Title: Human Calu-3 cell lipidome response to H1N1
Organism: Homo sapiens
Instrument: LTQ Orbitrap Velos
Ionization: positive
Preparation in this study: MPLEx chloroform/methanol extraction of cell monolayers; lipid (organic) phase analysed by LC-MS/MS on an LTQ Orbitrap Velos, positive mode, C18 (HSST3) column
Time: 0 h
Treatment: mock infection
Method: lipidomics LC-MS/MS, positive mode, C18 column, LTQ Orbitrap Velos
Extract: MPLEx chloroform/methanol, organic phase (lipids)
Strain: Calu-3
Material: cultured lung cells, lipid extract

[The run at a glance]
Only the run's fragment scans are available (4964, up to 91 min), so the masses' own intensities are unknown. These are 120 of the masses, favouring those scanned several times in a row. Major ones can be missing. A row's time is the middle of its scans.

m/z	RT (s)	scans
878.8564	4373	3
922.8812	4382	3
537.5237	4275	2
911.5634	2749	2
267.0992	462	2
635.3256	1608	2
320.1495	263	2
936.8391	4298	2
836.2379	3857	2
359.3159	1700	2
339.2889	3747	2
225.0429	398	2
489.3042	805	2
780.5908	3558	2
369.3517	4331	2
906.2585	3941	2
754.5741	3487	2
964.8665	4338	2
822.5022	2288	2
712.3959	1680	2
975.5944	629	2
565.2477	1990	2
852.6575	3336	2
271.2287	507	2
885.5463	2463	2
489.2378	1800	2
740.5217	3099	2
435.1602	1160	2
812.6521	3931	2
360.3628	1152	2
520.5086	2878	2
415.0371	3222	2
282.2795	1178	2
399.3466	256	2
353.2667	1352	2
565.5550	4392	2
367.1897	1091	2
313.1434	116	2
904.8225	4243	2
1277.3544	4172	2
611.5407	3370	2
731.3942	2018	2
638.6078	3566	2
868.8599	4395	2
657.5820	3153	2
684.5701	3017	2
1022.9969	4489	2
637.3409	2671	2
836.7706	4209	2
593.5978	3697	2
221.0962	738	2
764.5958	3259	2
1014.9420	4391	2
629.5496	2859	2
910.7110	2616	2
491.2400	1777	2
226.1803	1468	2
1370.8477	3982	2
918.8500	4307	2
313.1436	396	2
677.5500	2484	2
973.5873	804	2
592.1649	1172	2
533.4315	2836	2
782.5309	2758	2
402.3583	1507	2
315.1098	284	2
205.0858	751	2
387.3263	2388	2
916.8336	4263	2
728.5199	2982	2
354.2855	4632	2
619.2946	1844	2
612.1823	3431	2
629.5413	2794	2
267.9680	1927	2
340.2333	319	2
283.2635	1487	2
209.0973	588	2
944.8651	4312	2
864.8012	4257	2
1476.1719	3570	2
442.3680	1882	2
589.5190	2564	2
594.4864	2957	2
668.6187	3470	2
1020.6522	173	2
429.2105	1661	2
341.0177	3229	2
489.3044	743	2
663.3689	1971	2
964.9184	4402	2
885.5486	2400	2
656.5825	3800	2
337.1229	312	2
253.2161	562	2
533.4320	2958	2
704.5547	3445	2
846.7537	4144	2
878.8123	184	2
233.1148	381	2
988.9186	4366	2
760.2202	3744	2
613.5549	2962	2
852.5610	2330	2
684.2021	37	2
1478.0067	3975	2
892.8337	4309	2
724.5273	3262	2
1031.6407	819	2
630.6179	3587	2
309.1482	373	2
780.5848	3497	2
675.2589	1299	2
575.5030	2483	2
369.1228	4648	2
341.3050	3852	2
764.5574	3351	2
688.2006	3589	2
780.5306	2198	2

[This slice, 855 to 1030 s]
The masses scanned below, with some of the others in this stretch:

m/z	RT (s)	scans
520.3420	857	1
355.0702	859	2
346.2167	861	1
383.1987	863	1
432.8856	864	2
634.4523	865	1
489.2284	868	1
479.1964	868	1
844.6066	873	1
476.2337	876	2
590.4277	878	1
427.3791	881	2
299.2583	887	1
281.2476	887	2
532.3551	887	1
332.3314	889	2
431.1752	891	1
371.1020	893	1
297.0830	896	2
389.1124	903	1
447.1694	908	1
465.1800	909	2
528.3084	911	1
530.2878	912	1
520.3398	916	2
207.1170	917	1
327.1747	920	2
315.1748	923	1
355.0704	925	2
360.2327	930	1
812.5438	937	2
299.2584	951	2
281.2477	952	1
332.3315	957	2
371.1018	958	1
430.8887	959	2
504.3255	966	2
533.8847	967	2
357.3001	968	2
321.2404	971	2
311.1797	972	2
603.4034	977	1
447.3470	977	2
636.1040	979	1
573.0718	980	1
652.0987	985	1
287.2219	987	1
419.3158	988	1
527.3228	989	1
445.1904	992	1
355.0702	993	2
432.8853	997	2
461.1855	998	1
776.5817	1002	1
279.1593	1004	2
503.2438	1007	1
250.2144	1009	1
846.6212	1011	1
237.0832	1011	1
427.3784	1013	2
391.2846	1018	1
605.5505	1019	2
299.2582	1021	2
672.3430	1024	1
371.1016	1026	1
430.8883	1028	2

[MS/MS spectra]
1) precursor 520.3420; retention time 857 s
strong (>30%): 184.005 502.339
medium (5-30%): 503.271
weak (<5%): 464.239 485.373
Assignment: Tentative composition C26H51NO7P+. A better scan would help confirm this. Much of the strong signal is not assigned to this ion.

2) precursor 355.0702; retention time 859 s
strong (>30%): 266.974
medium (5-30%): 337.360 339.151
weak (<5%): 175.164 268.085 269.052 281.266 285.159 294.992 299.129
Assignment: Likely siloxane background ion. A better scan would help confirm this.

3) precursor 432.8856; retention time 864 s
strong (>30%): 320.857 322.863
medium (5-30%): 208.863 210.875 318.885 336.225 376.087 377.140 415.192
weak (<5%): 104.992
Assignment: Likely inorganic or metal-containing ion. A better scan would help confirm this.

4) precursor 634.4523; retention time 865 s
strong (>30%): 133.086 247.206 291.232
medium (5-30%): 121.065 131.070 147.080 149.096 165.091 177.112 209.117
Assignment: [M+NH4]+ of C33H60O10; best candidate, uncertain: Nonoxynol-9, CCCCCCCCCc1ccc(OCCOCCOCCOCCOCCOCCOCCOCCOCCO)cc1.
Chance of each structure for C33H60O10 [M+NH4]+:
  0.52 Nonoxynol-9, CCCCCCCCCc1ccc(OCCOCCOCCOCCOCCOCCOCCOCCOCCO)cc1
  0.07 CCC(C)CCC(CC)c1ccc(OCCOCCOCCOCCOCCOCCOCCOCCOCCO)cc1
  0.06 CCC(C)CC(C)(CC)c1ccc(OCCOCCOCCOCCOCCOCCOCCOCCOCCO)cc1
  0.05 CCCCCCC(C)(C)c1ccc(OCCOCCOCCOCCOCCOCCOCCOCCOCCO)cc1
  0.30 none of these
Fragment ions:
  121.065 = C8H9O+
  131.070 = C6H11O3+
  133.086 = C6H13O3+
  147.080 = C10H11O+
  149.096 = C10H13O+
  165.091 = C10H13O2+
  177.112 = C8H17O4+
  209.117 = C12H17O3+
  247.206 = C17H27O+
  291.232 = C19H31O2+

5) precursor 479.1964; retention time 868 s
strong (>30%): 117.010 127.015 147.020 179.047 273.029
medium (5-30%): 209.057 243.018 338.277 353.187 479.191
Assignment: Ion C21H37O8P2+, likely [M+H]+ of C21H36O8P2; structure open.
Chance of each structure for C21H36O8P2 [M+H]+:
  0.13 COP(=O)(OC)OCC1(CO)COP(Oc2ccc(C(C)(C)C)cc2C(C)(C)C)OC1 (in silico)
  0.87 none of these
Fragment ions:
  127.015 = C2H8O4P+
  147.020 = C5H8O3P+
  179.047 = C6H12O4P+
  209.057 = C7H14O5P+
  243.018 = C6H13O6P2+
  273.029 = C7H15O7P2+
  353.187 = C19H30O4P+
  479.191 = precursor

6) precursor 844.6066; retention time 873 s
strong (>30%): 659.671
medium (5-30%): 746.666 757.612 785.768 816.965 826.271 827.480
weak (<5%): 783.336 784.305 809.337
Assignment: Tentative composition C46H87NO10P+.
Fragment ions:
  659.671 = C45H87O2+
  757.612 = C44H86O7P+ (loss of C2HNO3)

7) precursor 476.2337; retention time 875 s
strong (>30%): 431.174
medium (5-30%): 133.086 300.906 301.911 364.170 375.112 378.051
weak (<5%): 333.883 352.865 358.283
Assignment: Tentative formulas, best first: C18H38NO13+, score 0.20. Losses from the precursor: C2H7N to 431.174. Small ions: 133.086 C6H13O3+. Possible markers: 133.086 (polyethylene glycol unit).

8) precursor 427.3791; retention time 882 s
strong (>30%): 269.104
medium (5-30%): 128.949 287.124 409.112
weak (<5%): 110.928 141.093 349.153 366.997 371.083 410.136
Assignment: The ion is C26H51O4+. A better scan would help confirm this. Much of the strong signal is not assigned to this ion.

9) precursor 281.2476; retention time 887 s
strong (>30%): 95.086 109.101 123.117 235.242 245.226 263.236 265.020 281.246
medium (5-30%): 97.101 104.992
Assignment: The ion is C18H33O2+.
Fragment ions:
  95.086 = C7H11+
  97.101 = C7H13+
  109.101 = C8H13+
  123.117 = C9H15+
  235.242 = C17H31+ (loss of CH2O2)
  245.226 = C18H29+ (loss of 2 H2O)
  263.236 = C18H31O+ (loss of H2O)
  281.246 = precursor

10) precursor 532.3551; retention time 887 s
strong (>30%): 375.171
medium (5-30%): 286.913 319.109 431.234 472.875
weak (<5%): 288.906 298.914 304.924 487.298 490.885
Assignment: Tentative formulas, best first: C31H51NO4P+, score 0.72. Top candidate: [M+H]+ of C31H50NO4P. Assuming C31H51NO4P+: peaks explained: 431.234 C25H36O4P+, 375.171 C21H28O4P+, 319.109 C17H20O4P+.

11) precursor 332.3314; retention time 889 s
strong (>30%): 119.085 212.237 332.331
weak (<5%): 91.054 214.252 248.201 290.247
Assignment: The ion is C23H42N+.
Fragment ions:
  119.085 = C9H11+
  212.237 = C14H30N+
  332.331 = precursor

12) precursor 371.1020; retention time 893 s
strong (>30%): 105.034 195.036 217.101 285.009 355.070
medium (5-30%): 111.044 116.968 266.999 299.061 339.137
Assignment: Likely siloxane background ion. A better scan would help confirm this.

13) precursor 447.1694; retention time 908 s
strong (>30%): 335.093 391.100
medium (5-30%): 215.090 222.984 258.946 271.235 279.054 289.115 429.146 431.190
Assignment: Tentative composition C21H27N4O5S+. A better scan would help confirm this.

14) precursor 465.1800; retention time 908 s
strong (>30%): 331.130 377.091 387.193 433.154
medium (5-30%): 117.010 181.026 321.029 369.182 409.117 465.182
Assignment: Tentative formulas, best first: C20H35O8P2+, score 0.64. Top candidate: [M+H]+ of C20H34O8P2. Assuming C20H35O8P2+: peaks explained: 433.154 C19H31O7P2+, 409.117 C16H27O8P2+, 377.091 C15H23O7P2+, 369.182 C19H30O5P+, 321.029 C11H15O7P2+, 181.026 C5H10O5P+. Losses from the precursor: CH4O to 433.154.

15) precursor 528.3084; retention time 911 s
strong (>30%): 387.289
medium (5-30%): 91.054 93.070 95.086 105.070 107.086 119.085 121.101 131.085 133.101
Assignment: [M+H]+ of LPE 22:5, C27H46NO7P (rule-based lipid annotation).
Fragment ions:
  91.054 = C7H7+
  93.070 = C7H9+
  95.086 = C7H11+
  105.070 = C8H9+
  107.086 = C8H11+
  119.085 = C9H11+
  121.101 = C9H13+
  131.085 = C10H11+
  133.101 = C10H13+
  387.289 = C25H39O3+

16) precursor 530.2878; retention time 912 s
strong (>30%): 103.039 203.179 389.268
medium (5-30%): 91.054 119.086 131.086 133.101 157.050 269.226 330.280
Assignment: Ion C26H45NO8P+, likely [M+H]+ of C26H44NO8P; structure open. Class: Glycerophospholipids.
Chance of each structure for C26H44NO8P [M+H]+:
  0.07 CCCCCC=CCC=CCC=CCC=CCCCC(=O)OCC(COP(=O)(O)OCCN)OC=O (in silico)
  0.06 CCCCCC=CCC=CCC=CCC=CCCCC(=O)OC(COC=O)COP(=O)(O)OCCN (in silico)
  0.87 none of these
Fragment ions:
  91.054 = C7H7+
  103.039 = C4H7O3+
  119.086 = C9H11+
  131.086 = C10H11+
  133.101 = C10H13+
  157.050 = C7H9O4+
  203.179 = C15H23+
  269.226 = C20H29+
  330.280 = C22H36NO+
  389.268 = C24H37O4+

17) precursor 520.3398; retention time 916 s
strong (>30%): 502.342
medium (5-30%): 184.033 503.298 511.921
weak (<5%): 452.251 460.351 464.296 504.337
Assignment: The ion is C26H51NO7P+. A better scan would help confirm this. Much of the strong signal is not assigned to this ion.

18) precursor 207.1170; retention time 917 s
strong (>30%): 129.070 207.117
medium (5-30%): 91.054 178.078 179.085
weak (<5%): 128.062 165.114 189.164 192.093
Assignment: The ion is C16H15+.
Fragment ions:
  91.054 = C7H7+
  129.070 = C10H9+ (loss of C6H6)
  179.085 = C14H11+ (loss of C2H4)
  207.117 = precursor

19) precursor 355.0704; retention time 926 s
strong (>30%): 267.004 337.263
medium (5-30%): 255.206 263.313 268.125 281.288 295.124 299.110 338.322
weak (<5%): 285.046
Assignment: Likely siloxane background ion. A better scan would help confirm this.

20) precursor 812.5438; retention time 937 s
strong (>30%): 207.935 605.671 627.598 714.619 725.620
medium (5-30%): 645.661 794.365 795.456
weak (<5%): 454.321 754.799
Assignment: Tentative composition C44H79NO10P+. Much of the strong signal is not assigned to this ion.

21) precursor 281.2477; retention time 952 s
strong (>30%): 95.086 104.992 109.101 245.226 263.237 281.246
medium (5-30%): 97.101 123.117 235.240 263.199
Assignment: The ion is C18H33O2+.
Fragment ions:
  95.086 = C7H11+
  97.101 = C7H13+
  109.101 = C8H13+
  123.117 = C9H15+
  245.226 = C18H29+ (loss of 2 H2O)
  263.237 = C18H31O+ (loss of H2O)
  281.246 = precursor

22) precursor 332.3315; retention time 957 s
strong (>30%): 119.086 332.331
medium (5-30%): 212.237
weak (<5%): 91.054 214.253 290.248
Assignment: The ion is C23H42N+.
Fragment ions:
  119.086 = C9H11+
  212.237 = C14H30N+
  214.253 = C14H32N+
  332.331 = precursor

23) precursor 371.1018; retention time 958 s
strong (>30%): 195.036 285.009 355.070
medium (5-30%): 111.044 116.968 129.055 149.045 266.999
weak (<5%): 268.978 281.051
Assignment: Likely siloxane background ion.

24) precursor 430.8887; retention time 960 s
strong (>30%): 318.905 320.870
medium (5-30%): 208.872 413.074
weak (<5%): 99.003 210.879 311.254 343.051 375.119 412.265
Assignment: Likely inorganic or metal-containing ion. A better scan would help confirm this.

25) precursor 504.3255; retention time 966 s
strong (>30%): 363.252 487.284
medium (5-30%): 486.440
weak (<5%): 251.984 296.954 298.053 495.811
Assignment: Tentative composition C29H47NO4P+. A better scan would help confirm this.

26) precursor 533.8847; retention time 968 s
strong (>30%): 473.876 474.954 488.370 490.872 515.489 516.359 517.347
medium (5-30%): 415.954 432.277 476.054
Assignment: Likely inorganic or metal-containing ion. A better scan would help confirm this.

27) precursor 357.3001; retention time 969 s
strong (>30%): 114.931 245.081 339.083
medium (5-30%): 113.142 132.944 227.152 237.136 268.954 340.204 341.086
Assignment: Tentative composition C21H41O4+. A better scan would help confirm this. Much of the strong signal is not assigned to this ion.

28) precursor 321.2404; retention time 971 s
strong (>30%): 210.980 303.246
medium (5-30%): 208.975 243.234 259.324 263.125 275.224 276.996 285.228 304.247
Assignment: Tentative composition C18H34NaO3+. Another ion of the same compound would help confirm this.

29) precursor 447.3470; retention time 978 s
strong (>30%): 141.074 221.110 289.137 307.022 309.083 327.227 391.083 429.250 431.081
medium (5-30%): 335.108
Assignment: Tentative composition C28H47O4+. Much of the strong signal is not assigned to this ion.

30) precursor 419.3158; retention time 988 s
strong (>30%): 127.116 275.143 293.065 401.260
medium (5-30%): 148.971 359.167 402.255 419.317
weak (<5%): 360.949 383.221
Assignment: Tentative composition C26H43O4+. A better scan would help confirm this. Much of the strong signal is not assigned to this ion.

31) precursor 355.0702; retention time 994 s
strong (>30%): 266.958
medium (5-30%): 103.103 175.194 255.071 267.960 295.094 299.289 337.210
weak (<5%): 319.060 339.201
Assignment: Likely siloxane background ion. A better scan would help confirm this.

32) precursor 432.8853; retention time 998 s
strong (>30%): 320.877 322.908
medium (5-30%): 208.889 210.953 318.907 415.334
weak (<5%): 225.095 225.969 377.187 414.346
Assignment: Likely inorganic or metal-containing ion. A better scan would help confirm this.

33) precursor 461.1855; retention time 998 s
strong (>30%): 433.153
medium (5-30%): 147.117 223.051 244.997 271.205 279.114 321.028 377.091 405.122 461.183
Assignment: Tentative composition C21H35O7P2+. Another ion of the same compound would help confirm this.
Fragment ions:
  147.117 = C11H15+
  223.051 = C11H12O3P+
  244.997 = C5H11O7P2+
  271.205 = C19H27O+
  279.114 = C15H20O3P+
  321.028 = C11H15O7P2+
  377.091 = C15H23O7P2+ (loss of C6H12)
  405.122 = C17H27O7P2+ (loss of C4H8)
  433.153 = C19H31O7P2+ (loss of C2H4)
  461.183 = precursor

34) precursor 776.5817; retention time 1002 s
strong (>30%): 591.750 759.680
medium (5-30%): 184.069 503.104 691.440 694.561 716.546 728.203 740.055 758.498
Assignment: Tentative composition C42H83NO9P+. Much of the strong signal is not assigned to this ion.

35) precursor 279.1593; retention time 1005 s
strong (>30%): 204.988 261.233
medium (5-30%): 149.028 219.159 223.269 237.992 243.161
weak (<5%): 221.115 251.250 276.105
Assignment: The ion is C16H23O4+. A better scan would help confirm this. Much of the strong signal is not assigned to this ion.

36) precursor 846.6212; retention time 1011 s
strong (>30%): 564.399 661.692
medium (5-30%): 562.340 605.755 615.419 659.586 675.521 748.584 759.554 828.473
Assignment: Tentative composition C46H89NO10P+. A better scan would help confirm this.

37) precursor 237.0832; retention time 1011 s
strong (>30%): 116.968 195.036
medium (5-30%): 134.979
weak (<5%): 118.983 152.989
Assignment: Likely inorganic or metal-containing ion.

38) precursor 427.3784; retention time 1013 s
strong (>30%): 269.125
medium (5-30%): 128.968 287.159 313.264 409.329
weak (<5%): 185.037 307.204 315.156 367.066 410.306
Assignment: The ion is C26H51O4+. A better scan would help confirm this. Much of the strong signal is not assigned to this ion.

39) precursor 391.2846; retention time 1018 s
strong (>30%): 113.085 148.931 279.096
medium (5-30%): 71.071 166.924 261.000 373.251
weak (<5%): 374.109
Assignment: Tentative composition C24H39O4+. A better scan would help confirm this. Much of the strong signal is not assigned to this ion.

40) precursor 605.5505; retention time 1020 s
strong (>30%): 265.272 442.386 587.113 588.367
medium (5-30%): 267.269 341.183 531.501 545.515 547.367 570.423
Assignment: Tentative composition C39H73O4+.

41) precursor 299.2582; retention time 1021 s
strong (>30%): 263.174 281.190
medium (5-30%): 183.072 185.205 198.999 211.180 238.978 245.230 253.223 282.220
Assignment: Tentative composition C18H35O3+. A better scan would help confirm this. Much of the strong signal is not assigned to this ion.

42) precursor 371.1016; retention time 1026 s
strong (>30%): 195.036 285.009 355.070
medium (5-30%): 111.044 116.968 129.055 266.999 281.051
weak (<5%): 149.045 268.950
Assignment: Likely siloxane background ion.

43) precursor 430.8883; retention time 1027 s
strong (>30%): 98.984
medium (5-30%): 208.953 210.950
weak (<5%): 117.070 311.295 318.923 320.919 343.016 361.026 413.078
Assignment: Likely inorganic or metal-containing ion.

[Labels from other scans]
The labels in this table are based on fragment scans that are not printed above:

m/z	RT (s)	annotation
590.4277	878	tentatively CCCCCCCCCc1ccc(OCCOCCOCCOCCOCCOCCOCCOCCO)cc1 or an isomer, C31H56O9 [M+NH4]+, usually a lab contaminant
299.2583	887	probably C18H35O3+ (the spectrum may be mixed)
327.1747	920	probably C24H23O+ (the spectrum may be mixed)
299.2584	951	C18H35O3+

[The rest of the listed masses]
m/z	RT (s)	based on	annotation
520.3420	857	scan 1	tentatively C26H51NO7P+ (the spectrum may be mixed)
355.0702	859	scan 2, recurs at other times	probably a siloxane background ion (perhaps background, or a peak's tail)
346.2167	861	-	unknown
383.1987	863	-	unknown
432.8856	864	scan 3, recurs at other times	probably an inorganic or metal-containing ion (perhaps background, or a peak's tail)
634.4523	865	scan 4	tentatively Nonoxynol-9, C33H60O10 [M+NH4]+, usually a lab contaminant
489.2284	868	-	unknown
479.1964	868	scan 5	probably C21H36O8P2 [M+H]+
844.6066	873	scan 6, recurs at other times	tentatively C46H87NO10P+ (perhaps background, or a peak's tail)
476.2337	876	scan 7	unknown
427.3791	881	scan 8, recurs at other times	probably C26H51O4+ (the spectrum may be mixed) (perhaps background, or a peak's tail)
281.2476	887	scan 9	C18H33O2+
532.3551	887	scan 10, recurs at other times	unknown (perhaps background, or a peak's tail)
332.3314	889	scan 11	C23H42N+
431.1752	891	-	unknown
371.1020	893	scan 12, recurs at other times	probably a siloxane background ion (perhaps background, or a peak's tail)
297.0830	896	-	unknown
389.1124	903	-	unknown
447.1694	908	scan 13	tentatively C21H27N4O5S+
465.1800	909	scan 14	unknown
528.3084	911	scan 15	LPE 22:5, C27H46NO7P [M+H]+
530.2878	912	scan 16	probably C26H44NO8P [M+H]+
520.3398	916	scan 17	probably C26H51NO7P+ (the spectrum may be mixed)
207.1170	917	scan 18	C16H15+
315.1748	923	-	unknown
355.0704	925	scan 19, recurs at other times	probably a siloxane background ion (perhaps background, or a peak's tail)
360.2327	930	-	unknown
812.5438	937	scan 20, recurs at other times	tentatively C44H79NO10P+ (the spectrum may be mixed) (perhaps background, or a peak's tail)
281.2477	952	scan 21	C18H33O2+
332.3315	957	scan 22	C23H42N+
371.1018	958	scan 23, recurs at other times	probably a siloxane background ion (perhaps background, or a peak's tail)
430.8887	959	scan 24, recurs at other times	probably an inorganic or metal-containing ion (perhaps background, or a peak's tail)
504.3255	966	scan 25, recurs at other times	tentatively C29H47NO4P+ (perhaps background, or a peak's tail)
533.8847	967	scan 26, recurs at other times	probably an inorganic or metal-containing ion (perhaps background, or a peak's tail)
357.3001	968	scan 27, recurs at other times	tentatively C21H41O4+ (the spectrum may be mixed) (perhaps background, or a peak's tail)
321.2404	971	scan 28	tentatively C18H34NaO3+
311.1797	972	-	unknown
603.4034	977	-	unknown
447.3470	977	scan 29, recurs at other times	tentatively C28H47O4+ (the spectrum may be mixed) (perhaps background, or a peak's tail)
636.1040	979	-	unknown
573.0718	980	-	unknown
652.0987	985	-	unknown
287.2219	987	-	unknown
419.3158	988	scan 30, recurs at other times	tentatively C26H43O4+ (the spectrum may be mixed) (perhaps background, or a peak's tail)
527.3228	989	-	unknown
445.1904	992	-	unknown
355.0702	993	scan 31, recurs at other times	probably a siloxane background ion (perhaps background, or a peak's tail)
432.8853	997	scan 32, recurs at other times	probably an inorganic or metal-containing ion (perhaps background, or a peak's tail)
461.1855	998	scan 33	tentatively C21H35O7P2+
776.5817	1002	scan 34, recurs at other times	tentatively C42H83NO9P+ (the spectrum may be mixed) (perhaps background, or a peak's tail)
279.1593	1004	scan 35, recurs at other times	probably C16H23O4+ (the spectrum may be mixed) (perhaps background, or a peak's tail)
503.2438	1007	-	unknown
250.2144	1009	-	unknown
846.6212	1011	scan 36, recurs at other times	tentatively C46H89NO10P+ (perhaps background, or a peak's tail)
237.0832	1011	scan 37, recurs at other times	probably an inorganic or metal-containing ion (perhaps background, or a peak's tail)
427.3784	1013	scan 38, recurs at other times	probably C26H51O4+ (the spectrum may be mixed) (perhaps background, or a peak's tail)
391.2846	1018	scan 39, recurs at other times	tentatively C24H39O4+ (the spectrum may be mixed) (perhaps background, or a peak's tail)
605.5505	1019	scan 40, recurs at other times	tentatively C39H73O4+ (perhaps background, or a peak's tail)
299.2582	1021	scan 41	tentatively C18H35O3+ (the spectrum may be mixed)
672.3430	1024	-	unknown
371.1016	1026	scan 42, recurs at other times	probably a siloxane background ion (perhaps background, or a peak's tail)
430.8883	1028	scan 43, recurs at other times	probably an inorganic or metal-containing ion (perhaps background, or a peak's tail)